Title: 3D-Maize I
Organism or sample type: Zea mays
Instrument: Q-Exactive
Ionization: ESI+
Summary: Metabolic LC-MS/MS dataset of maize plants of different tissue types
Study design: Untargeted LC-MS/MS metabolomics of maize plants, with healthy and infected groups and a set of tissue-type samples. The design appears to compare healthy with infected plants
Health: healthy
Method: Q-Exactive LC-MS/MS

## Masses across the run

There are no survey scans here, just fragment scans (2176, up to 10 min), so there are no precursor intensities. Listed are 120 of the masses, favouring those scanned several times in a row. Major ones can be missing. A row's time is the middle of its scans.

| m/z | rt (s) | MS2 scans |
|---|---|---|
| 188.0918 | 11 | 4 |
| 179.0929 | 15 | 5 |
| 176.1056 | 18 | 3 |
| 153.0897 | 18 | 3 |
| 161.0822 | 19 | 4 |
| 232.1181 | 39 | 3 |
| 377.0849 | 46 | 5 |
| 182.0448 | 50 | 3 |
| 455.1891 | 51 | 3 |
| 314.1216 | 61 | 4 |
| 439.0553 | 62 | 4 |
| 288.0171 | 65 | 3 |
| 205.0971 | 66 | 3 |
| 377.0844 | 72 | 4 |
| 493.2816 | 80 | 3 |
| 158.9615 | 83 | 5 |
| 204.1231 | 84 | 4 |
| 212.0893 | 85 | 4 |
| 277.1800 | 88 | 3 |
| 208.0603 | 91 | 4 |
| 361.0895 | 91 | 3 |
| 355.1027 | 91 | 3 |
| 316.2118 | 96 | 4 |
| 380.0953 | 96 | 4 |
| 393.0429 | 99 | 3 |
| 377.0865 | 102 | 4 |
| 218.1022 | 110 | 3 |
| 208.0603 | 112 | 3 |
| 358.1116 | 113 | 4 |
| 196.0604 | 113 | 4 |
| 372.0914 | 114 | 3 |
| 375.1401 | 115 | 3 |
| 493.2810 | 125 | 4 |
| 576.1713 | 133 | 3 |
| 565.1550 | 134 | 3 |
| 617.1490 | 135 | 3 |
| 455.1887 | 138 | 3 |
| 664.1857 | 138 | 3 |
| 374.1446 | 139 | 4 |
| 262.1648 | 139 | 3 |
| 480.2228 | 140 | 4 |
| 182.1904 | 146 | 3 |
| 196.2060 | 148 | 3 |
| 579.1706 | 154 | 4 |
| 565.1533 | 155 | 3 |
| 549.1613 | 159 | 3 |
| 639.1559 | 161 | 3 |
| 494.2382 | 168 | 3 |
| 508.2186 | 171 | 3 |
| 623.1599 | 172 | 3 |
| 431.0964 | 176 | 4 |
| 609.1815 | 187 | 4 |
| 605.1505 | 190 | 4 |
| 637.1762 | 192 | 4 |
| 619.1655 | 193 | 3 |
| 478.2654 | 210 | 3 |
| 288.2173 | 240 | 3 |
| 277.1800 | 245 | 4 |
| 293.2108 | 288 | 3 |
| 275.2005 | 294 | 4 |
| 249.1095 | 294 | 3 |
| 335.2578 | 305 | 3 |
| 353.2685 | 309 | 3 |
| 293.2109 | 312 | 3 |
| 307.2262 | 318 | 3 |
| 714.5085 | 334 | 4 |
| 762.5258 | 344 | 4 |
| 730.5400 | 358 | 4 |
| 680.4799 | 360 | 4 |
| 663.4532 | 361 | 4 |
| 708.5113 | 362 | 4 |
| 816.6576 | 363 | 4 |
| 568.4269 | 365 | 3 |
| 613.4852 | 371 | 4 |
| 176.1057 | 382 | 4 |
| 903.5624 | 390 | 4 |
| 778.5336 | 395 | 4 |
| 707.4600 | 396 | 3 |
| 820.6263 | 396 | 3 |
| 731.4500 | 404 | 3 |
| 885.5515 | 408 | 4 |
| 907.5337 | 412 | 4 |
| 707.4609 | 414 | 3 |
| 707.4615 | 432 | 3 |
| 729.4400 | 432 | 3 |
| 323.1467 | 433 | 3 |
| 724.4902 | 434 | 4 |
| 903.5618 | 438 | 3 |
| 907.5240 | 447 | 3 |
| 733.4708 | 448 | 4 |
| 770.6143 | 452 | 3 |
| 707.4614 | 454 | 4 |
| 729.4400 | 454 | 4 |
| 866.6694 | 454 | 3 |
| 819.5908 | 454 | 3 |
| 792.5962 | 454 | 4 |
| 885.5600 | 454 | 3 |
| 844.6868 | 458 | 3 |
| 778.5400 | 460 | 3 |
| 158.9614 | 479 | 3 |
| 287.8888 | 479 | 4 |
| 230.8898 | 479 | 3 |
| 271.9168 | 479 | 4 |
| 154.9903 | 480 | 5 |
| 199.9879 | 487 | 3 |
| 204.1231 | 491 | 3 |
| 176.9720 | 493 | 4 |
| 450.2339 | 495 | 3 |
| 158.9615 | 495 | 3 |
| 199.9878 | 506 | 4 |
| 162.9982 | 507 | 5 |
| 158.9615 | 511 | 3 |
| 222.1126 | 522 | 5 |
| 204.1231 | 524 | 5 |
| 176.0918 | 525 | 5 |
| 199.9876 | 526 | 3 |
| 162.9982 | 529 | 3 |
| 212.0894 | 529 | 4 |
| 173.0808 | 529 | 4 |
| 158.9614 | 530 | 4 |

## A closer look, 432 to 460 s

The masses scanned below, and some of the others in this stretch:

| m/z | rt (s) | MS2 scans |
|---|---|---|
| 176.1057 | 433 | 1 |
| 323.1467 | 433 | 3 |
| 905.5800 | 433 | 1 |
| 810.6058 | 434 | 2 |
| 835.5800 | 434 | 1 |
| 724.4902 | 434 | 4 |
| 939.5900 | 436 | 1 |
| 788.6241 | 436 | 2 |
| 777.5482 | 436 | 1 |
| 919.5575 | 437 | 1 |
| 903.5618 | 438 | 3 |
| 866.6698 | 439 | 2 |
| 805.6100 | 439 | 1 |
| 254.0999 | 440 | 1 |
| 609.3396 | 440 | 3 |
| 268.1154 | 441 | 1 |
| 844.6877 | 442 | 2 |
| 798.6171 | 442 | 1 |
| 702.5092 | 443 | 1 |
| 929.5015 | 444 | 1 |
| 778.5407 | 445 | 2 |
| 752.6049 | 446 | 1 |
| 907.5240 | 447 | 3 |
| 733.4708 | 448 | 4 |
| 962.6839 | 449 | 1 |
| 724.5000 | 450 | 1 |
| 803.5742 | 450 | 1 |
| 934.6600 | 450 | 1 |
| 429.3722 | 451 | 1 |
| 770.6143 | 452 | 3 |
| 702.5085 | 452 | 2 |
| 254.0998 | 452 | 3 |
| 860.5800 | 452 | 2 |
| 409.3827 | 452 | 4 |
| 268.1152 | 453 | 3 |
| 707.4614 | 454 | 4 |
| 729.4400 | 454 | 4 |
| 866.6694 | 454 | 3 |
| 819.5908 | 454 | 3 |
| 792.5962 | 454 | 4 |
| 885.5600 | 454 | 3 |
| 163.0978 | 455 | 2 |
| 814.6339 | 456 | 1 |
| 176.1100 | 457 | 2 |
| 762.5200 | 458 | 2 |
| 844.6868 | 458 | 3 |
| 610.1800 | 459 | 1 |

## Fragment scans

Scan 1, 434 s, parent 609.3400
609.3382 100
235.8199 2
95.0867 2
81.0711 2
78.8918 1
Ion formula probably C34H50NaO8+. This scan alone may not settle the call.
Peak formulas, by exact mass: m/z 81.0711 C6H9+ | m/z 95.0867 C7H11+ | m/z 609.3382 precursor

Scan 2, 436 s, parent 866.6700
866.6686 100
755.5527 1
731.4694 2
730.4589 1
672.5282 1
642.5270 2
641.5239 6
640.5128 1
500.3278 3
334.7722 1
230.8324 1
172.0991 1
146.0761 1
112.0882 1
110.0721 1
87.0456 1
Ion formula probably C48H93NNaO10+. This scan alone may not settle the call.

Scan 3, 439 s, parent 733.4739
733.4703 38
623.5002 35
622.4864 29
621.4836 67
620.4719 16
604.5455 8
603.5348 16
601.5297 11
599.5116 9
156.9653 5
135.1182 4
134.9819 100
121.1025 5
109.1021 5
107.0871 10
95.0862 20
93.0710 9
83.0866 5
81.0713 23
Tentatively CCCCCC=CCC=CCCCCCCCC(=O)OCC(COP(=O)(O)OC)OC(=O)CCCCCCCC=CCC=CCCCCC or a related isomer (C40H71O8P, [M+Na]+). This scan alone may not settle the call.
Peak formulas, by exact mass: m/z 83.0866 C6H11+ | m/z 93.0710 C7H9+ | m/z 95.0862 C7H11+ | m/z 109.1021 C8H13+ | m/z 134.9819 CH5NaO4P+ | m/z 603.5348 C39H71O4+ (loss of CNaO4P) | m/z 623.5002 C39H68NaO4+ (loss of CH3O4P)

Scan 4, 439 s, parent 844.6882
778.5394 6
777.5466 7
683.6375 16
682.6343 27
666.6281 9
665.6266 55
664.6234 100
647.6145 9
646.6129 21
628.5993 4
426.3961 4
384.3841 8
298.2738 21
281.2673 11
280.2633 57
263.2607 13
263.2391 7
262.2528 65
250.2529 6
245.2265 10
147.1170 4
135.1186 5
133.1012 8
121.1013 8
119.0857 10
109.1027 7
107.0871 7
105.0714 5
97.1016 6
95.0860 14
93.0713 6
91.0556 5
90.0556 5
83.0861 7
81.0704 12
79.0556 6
Tentatively the lipid HexCer 42:1;O4 (C48H93NO10, [M+H]+).
Peak formulas, by exact mass: m/z 81.0704 C6H9+ | m/z 83.0861 C6H11+ | m/z 90.0556 C3H8NO2+ | m/z 95.0860 C7H11+ | m/z 97.1016 C7H13+ | m/z 119.0857 C9H11+ | m/z 121.1013 C9H13+ | m/z 133.1012 C10H13+ | m/z 147.1170 C11H15+ | m/z 245.2265 C18H29+ | m/z 250.2529 C17H32N+ | m/z 262.2528 C18H32N+ | m/z 280.2633 C18H34NO+ | m/z 298.2738 C18H36NO2+ | m/z 384.3841 C24H50NO2+ | m/z 426.3961 C26H52NO3+ | m/z 646.6129 C42H80NO3+ (loss of C6H14O7) | m/z 664.6234 C42H82NO4+ (loss of C6H12O6) | m/z 665.6266 C46H81O2+ | m/z 682.6343 C42H84NO5+ (loss of C6H10O5) | m/z 683.6375 C46H83O3+

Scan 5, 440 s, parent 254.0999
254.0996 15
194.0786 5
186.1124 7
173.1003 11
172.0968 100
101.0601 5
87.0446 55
[M+Na]+ of C10H17NO5; best candidate, uncertain: 2-[acetyl(2-acetyloxyethyl)amino]ethyl acetate, CC(=O)OCCN(CCOC(C)=O)C(C)=O. Likely class: Carboxylic acids and derivatives.
Peak formulas, by exact mass: m/z 87.0446 C4H7O2+ (loss of C6H10NNaO3) | m/z 101.0601 C5H9O2+ (loss of C5H8NNaO3) | m/z 172.0968 C8H14NO3+ (loss of C2H3NaO2) | m/z 186.1124 C9H16NO3+ (loss of CHNaO2) | m/z 194.0786 C8H13NNaO3+ (loss of C2H4O2) | m/z 254.0996 precursor
Possible structures for C10H17NO5 [M+Na]+ (probability): 2-[acetyl(2-acetyloxyethyl)amino]ethyl acetate, CC(=O)OCCN(CCOC(C)=O)C(C)=O (0.65) | something else (0.35)

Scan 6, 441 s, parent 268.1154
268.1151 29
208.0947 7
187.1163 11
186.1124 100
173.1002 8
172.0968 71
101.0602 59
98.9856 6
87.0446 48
C11H19NNaO5+; most likely C11H19NO5 as [M+Na]+. No structure assigned. Likely class: Carboxylic acids and derivatives. Another ion of the same compound would help confirm this.
Peak formulas, by exact mass: m/z 87.0446 C4H7O2+ (loss of C7H12NNaO3) | m/z 101.0602 C5H9O2+ (loss of C6H10NNaO3) | m/z 172.0968 C8H14NO3+ (loss of C3H5NaO2) | m/z 186.1124 C9H16NO3+ (loss of C2H3NaO2) | m/z 208.0947 C9H15NNaO3+ (loss of C2H4O2) | m/z 268.1151 precursor

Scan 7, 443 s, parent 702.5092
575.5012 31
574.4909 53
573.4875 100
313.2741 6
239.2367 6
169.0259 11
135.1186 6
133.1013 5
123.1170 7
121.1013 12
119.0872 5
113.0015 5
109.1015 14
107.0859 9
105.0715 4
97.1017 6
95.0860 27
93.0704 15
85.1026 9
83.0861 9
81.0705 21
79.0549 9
Ion formula probably C38H73NO8P+.
Peak formulas, by exact mass: m/z 79.0549 C6H7+ | m/z 81.0705 C6H9+ | m/z 83.0861 C6H11+ | m/z 93.0704 C7H9+ | m/z 95.0860 C7H11+ | m/z 97.1017 C7H13+ | m/z 107.0859 C8H11+ | m/z 109.1015 C8H13+ | m/z 121.1013 C9H13+ | m/z 123.1170 C9H15+ | m/z 133.1013 C10H13+ | m/z 169.0259 C4H10O5P+ | m/z 239.2367 C16H31O+ | m/z 313.2741 C19H37O3+ | m/z 573.4875 C37H65O4+
Possible structures for C38H69O8P [M+NH4]+ (probability): CCC=CCC=CCC=CCCCCCCCC(=O)OC(COC(=O)CCCCCCCCCCCCCCC)COP(=O)(O)OC (0.13) | something else (0.87)

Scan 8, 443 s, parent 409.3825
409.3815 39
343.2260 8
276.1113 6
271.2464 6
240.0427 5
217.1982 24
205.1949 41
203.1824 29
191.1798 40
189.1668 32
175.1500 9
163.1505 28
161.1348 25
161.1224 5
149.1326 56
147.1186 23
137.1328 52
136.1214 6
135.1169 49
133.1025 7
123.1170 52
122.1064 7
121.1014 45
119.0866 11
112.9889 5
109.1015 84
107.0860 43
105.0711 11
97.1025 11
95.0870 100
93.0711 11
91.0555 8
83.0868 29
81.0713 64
The ion is C30H49+.
Peak formulas, by exact mass: m/z 91.0555 C7H7+ | m/z 93.0711 C7H9+ | m/z 105.0711 C8H9+ | m/z 107.0860 C8H11+ | m/z 109.1015 C8H13+ | m/z 119.0866 C9H11+ | m/z 121.1014 C9H13+ | m/z 123.1170 C9H15+ | m/z 133.1025 C10H13+ | m/z 135.1169 C10H15+ | m/z 137.1328 C10H17+ | m/z 149.1326 C11H17+ | m/z 191.1798 C14H23+ | m/z 205.1949 C15H25+ | m/z 409.3815 precursor

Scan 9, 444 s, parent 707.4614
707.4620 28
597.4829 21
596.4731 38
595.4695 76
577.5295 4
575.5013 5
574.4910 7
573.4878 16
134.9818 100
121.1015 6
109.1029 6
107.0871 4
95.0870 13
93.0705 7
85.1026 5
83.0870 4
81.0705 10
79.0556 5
C38H69NaO8P+; most likely C38H69O8P as [M+Na]+. No structure assigned. Likely class: Glycerophospholipids. This scan alone may not settle the call.
Peak formulas, by exact mass: m/z 81.0705 C6H9+ | m/z 93.0705 C7H9+ | m/z 121.1015 C9H13+ | m/z 134.9818 CH5NaO4P+ | m/z 575.5013 C35H68NaO4+ (loss of C3HO4P) | m/z 707.4620 precursor
Possible structures for C38H69O8P [M+Na]+ (probability): CCC=CCC=CCC=CCCCCCCCC(=O)OC(COC(=O)CCCCCCCCCCCCCCC)COP(=O)(O)OC (0.26) | CCC=CCC=CCC=CCCCCCCCC(=O)OCC(COP(=O)(O)OC)OC(=O)CCCCCCCCCCCCCCC (in silico) (0.03) | CCCCC=CCC=CCCCCCCCC(=O)OC(COC(=O)CCCCCCCC=CCCCCCCC)COP(=O)(O)OC (0.03) | something else (0.68)

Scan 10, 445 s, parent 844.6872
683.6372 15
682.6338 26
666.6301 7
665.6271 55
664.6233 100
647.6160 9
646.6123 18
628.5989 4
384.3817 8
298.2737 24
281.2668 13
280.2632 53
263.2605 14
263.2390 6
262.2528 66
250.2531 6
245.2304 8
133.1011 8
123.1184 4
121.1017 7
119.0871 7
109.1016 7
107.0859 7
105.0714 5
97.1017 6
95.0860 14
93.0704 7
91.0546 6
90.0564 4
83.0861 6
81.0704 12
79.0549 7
Tentatively the lipid HexCer 42:1;O4 (C48H93NO10, [M+H]+).
Peak formulas, by exact mass: m/z 79.0549 C6H7+ | m/z 81.0704 C6H9+ | m/z 83.0861 C6H11+ | m/z 91.0546 C7H7+ | m/z 93.0704 C7H9+ | m/z 95.0860 C7H11+ | m/z 97.1017 C7H13+ | m/z 107.0859 C8H11+ | m/z 109.1016 C8H13+ | m/z 121.1017 C9H13+ | m/z 133.1011 C10H13+ | m/z 250.2531 C17H32N+ | m/z 262.2528 C18H32N+ | m/z 280.2632 C18H34NO+ | m/z 298.2737 C18H36NO2+ | m/z 646.6123 C42H80NO3+ (loss of C6H14O7) | m/z 664.6233 C42H82NO4+ (loss of C6H12O6) | m/z 665.6271 C46H81O2+ | m/z 682.6338 C42H84NO5+ (loss of C6H10O5) | m/z 683.6372 C46H83O3+

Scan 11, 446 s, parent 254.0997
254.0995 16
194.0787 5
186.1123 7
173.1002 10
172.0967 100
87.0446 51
[M+Na]+ of C10H17NO5; best candidate, uncertain: 2-[acetyl(2-acetyloxyethyl)amino]ethyl acetate, CC(=O)OCCN(CCOC(C)=O)C(C)=O. Likely class: Carboxylic acids and derivatives.
Peak formulas, by exact mass: m/z 87.0446 C4H7O2+ (loss of C6H10NNaO3) | m/z 172.0967 C8H14NO3+ (loss of C2H3NaO2) | m/z 186.1123 C9H16NO3+ (loss of CHNaO2) | m/z 194.0787 C8H13NNaO3+ (loss of C2H4O2) | m/z 254.0995 precursor
Possible structures for C10H17NO5 [M+Na]+ (probability): 2-[acetyl(2-acetyloxyethyl)amino]ethyl acetate, CC(=O)OCCN(CCOC(C)=O)C(C)=O (0.65) | something else (0.35)

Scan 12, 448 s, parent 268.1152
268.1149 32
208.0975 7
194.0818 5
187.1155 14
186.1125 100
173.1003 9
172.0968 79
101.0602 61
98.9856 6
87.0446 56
C11H19NNaO5+; most likely C11H19NO5 as [M+Na]+. No structure assigned. Likely class: Carboxylic acids and derivatives. Another ion of the same compound would help confirm this.
Peak formulas, by exact mass: m/z 87.0446 C4H7O2+ (loss of C7H12NNaO3) | m/z 101.0602 C5H9O2+ (loss of C6H10NNaO3) | m/z 172.0968 C8H14NO3+ (loss of C3H5NaO2) | m/z 186.1125 C9H16NO3+ (loss of C2H3NaO2) | m/z 194.0818 C10H12NO3+ | m/z 208.0975 C11H14NO3+ | m/z 268.1149 precursor

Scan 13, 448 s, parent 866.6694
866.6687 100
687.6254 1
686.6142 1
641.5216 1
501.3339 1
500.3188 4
C48H93NNaO10+; most likely C48H93NO10 as [M+Na]+. No structure assigned. This scan alone may not settle the call.
Peak formulas, by exact mass: m/z 500.3188 C24H47NNaO8+ | m/z 687.6254 C43H84NaO4+ (loss of C5H9NO6) | m/z 866.6687 precursor

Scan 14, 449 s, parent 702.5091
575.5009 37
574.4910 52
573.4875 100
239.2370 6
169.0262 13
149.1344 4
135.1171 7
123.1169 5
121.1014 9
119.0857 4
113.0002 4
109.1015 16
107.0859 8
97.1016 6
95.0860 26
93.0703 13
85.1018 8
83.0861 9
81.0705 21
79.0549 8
Ion formula probably C38H73NO8P+.
Peak formulas, by exact mass: m/z 79.0549 C6H7+ | m/z 81.0705 C6H9+ | m/z 83.0861 C6H11+ | m/z 85.1018 C6H13+ | m/z 93.0703 C7H9+ | m/z 95.0860 C7H11+ | m/z 97.1016 C7H13+ | m/z 107.0859 C8H11+ | m/z 109.1015 C8H13+ | m/z 113.0002 CH6O4P+ | m/z 119.0857 C9H11+ | m/z 121.1014 C9H13+ | m/z 123.1169 C9H15+ | m/z 135.1171 C10H15+ | m/z 169.0262 C4H10O5P+ | m/z 239.2370 C16H31O+ | m/z 573.4875 C37H65O4+
Possible structures for C38H69O8P [M+NH4]+ (probability): CCC=CCC=CCC=CCCCCCCCC(=O)OC(COC(=O)CCCCCCCCCCCCCCC)COP(=O)(O)OC (0.13) | something else (0.87)

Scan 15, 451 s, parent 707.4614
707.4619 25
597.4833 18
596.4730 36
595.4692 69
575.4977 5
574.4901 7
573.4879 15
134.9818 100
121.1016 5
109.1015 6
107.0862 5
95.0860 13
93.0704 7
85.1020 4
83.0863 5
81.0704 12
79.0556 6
Tentatively CCCCCC=CCC=CCCCCCCCC(=O)OC(COC(=O)CCCCCCCC=CCCCCCC)COP(=O)(O)OC or a related isomer (C38H69O8P, [M+Na]+). Another ion of the same compound would help confirm this.
Peak formulas, by exact mass: m/z 81.0704 C6H9+ | m/z 83.0863 C6H11+ | m/z 85.1020 C6H13+ | m/z 93.0704 C7H9+ | m/z 95.0860 C7H11+ | m/z 107.0862 C8H11+ | m/z 109.1015 C8H13+ | m/z 121.1016 C9H13+ | m/z 134.9818 CH5NaO4P+ | m/z 707.4619 precursor

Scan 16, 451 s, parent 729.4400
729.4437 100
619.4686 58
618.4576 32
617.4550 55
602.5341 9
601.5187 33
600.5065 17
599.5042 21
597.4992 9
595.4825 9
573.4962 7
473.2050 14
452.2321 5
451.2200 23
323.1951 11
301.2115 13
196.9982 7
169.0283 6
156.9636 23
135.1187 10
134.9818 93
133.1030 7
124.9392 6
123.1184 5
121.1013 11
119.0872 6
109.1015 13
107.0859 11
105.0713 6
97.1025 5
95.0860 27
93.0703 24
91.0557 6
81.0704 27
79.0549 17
Low-mass fragments fit 121.1013 C9H13+, 109.1015 C8H13+, 107.0859 C8H11+, 95.0860 C7H11+, 93.0703 C7H9+, 81.0704 C6H9+, 79.0549 C6H7+. No confident formula. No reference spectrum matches.

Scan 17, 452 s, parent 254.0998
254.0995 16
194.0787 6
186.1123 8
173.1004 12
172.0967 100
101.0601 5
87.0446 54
[M+Na]+ of C10H17NO5; best candidate, uncertain: 2-[acetyl(2-acetyloxyethyl)amino]ethyl acetate, CC(=O)OCCN(CCOC(C)=O)C(C)=O. Likely class: Carboxylic acids and derivatives.
Peak formulas, by exact mass: m/z 87.0446 C4H7O2+ (loss of C6H10NNaO3) | m/z 101.0601 C5H9O2+ (loss of C5H8NNaO3) | m/z 172.0967 C8H14NO3+ (loss of C2H3NaO2) | m/z 186.1123 C9H16NO3+ (loss of CHNaO2) | m/z 194.0787 C8H13NNaO3+ (loss of C2H4O2) | m/z 254.0995 precursor
Possible structures for C10H17NO5 [M+Na]+ (probability): 2-[acetyl(2-acetyloxyethyl)amino]ethyl acetate, CC(=O)OCCN(CCOC(C)=O)C(C)=O (0.65) | something else (0.35)

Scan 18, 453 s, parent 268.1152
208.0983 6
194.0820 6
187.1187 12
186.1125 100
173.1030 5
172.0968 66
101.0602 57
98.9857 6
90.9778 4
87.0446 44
C11H19NNaO5+; most likely C11H19NO5 as [M+Na]+. No structure assigned. Likely class: Carboxylic acids and derivatives. Another ion of the same compound would help confirm this.
Peak formulas, by exact mass: m/z 87.0446 C4H7O2+ (loss of C7H12NNaO3) | m/z 101.0602 C5H9O2+ (loss of C6H10NNaO3) | m/z 172.0968 C8H14NO3+ (loss of C3H5NaO2) | m/z 186.1125 C9H16NO3+ (loss of C2H3NaO2) | m/z 194.0820 C10H12NO3+ | m/z 208.0983 C11H14NO3+

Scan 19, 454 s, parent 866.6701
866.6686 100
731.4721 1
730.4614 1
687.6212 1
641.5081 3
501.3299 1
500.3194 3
C48H93NNaO10+; most likely C48H93NO10 as [M+Na]+. No structure assigned.

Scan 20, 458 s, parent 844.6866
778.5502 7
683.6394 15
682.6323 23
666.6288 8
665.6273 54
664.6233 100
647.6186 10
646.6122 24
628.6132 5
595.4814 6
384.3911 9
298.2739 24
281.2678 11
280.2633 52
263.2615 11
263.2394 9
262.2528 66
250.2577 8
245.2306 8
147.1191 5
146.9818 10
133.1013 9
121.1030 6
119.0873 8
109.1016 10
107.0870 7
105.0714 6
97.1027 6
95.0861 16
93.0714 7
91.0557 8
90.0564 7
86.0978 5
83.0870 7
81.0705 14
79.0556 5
Appears at about the same time as scan 13, and the two masses fit one molecule, C48H93NO10, as [M+Na]+ there and [M+H]+ here. Tentatively the lipid HexCer 42:1;O4 (C48H93NO10, [M+H]+).
Peak formulas, by exact mass: m/z 81.0705 C6H9+ | m/z 95.0861 C7H11+ | m/z 109.1016 C8H13+ | m/z 133.1013 C10H13+ | m/z 262.2528 C18H32N+ | m/z 280.2633 C18H34NO+ | m/z 298.2739 C18H36NO2+ | m/z 595.4814 C32H67O9+ | m/z 646.6122 C42H80NO3+ (loss of C6H14O7) | m/z 664.6233 C42H82NO4+ (loss of C6H12O6) | m/z 665.6273 C46H81O2+

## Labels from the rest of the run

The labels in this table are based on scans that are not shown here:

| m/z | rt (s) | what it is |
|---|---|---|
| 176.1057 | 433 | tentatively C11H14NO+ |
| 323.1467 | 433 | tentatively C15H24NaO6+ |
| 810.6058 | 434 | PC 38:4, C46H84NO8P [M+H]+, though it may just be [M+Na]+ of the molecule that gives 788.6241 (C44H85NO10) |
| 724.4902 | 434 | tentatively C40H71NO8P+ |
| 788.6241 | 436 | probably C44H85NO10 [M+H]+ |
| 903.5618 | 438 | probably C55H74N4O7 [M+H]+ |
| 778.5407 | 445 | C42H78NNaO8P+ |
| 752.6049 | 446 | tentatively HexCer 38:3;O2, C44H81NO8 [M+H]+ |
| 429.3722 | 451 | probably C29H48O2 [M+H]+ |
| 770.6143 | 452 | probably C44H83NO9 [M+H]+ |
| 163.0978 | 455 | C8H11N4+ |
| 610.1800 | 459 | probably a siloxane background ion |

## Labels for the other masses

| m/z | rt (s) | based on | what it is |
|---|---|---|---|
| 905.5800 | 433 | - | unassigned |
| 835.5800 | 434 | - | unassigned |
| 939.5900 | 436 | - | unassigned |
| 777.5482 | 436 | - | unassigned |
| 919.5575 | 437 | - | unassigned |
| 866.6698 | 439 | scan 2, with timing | probably [M+Na]+ of the molecule that gives 844.6877 (tentatively HexCer 42:1;O4) |
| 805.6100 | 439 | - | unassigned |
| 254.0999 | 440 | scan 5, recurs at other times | tentatively 2-[acetyl(2-acetyloxyethyl)amino]ethyl acetate, C10H17NO5 [M+Na]+, usually a lab contaminant (perhaps background, or a peak's tail) |
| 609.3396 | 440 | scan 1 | tentatively C34H50NaO8+ |
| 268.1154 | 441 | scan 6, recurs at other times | probably C11H19NO5 [M+Na]+ (perhaps background, or a peak's tail) |
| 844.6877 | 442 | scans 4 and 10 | tentatively HexCer 42:1;O4, C48H93NO10 [M+H]+ |
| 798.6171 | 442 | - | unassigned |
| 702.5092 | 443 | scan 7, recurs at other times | tentatively C38H73NO8P+ (perhaps background, or a peak's tail) |
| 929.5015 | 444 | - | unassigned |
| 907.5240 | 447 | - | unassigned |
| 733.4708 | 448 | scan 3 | tentatively CCCCCC=CCC=CCCCCCCCC(=O)OCC(COP(=O)(O)OC)OC(=O)CCCCCCCC=CCC=CCCCCC or an isomer, C40H71O8P [M+Na]+ |
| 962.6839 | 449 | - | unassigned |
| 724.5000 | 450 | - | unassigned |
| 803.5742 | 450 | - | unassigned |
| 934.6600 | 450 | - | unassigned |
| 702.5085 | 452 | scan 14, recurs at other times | tentatively C38H73NO8P+ (perhaps background, or a peak's tail) |
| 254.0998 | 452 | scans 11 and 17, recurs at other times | tentatively 2-[acetyl(2-acetyloxyethyl)amino]ethyl acetate, C10H17NO5 [M+Na]+, usually a lab contaminant (perhaps background, or a peak's tail) |
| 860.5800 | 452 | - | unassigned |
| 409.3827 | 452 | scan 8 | C30H49+ |
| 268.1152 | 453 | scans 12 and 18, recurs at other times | probably C11H19NO5 [M+Na]+ (perhaps background, or a peak's tail) |
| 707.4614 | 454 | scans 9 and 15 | tentatively CCCCCC=CCC=CCCCCCCCC(=O)OC(COC(=O)CCCCCCCC=CCCCCCC)COP(=O)(O)OC or an isomer, C38H69O8P [M+Na]+ |
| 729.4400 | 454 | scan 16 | unassigned |
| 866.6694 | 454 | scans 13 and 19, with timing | probably [M+Na]+ of the molecule that gives 844.6868 (tentatively HexCer 42:1;O4) |
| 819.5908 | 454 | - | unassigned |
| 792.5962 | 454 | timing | probably [M+Na]+ of the molecule that gives 770.6143 (C44H83NO9) |
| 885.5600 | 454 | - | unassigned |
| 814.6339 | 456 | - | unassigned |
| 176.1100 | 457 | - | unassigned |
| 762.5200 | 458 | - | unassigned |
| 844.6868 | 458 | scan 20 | tentatively HexCer 42:1;O4, C48H93NO10 [M+H]+ |

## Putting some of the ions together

- At 442 s, 2 masses probably come from one molecule, tentatively HexCer 42:1;O4 (C48H93NO10): 844.6877 [M+H]+ and 866.6698 [M+Na]+.
- At 452 s, 2 masses probably come from one molecule, C44H83NO9: 770.6143 [M+H]+ and 792.5962 [M+Na]+.
- At 458 s, 2 masses probably come from one molecule, tentatively HexCer 42:1;O4 (C48H93NO10): 844.6868 [M+H]+ and 866.6694 [M+Na]+.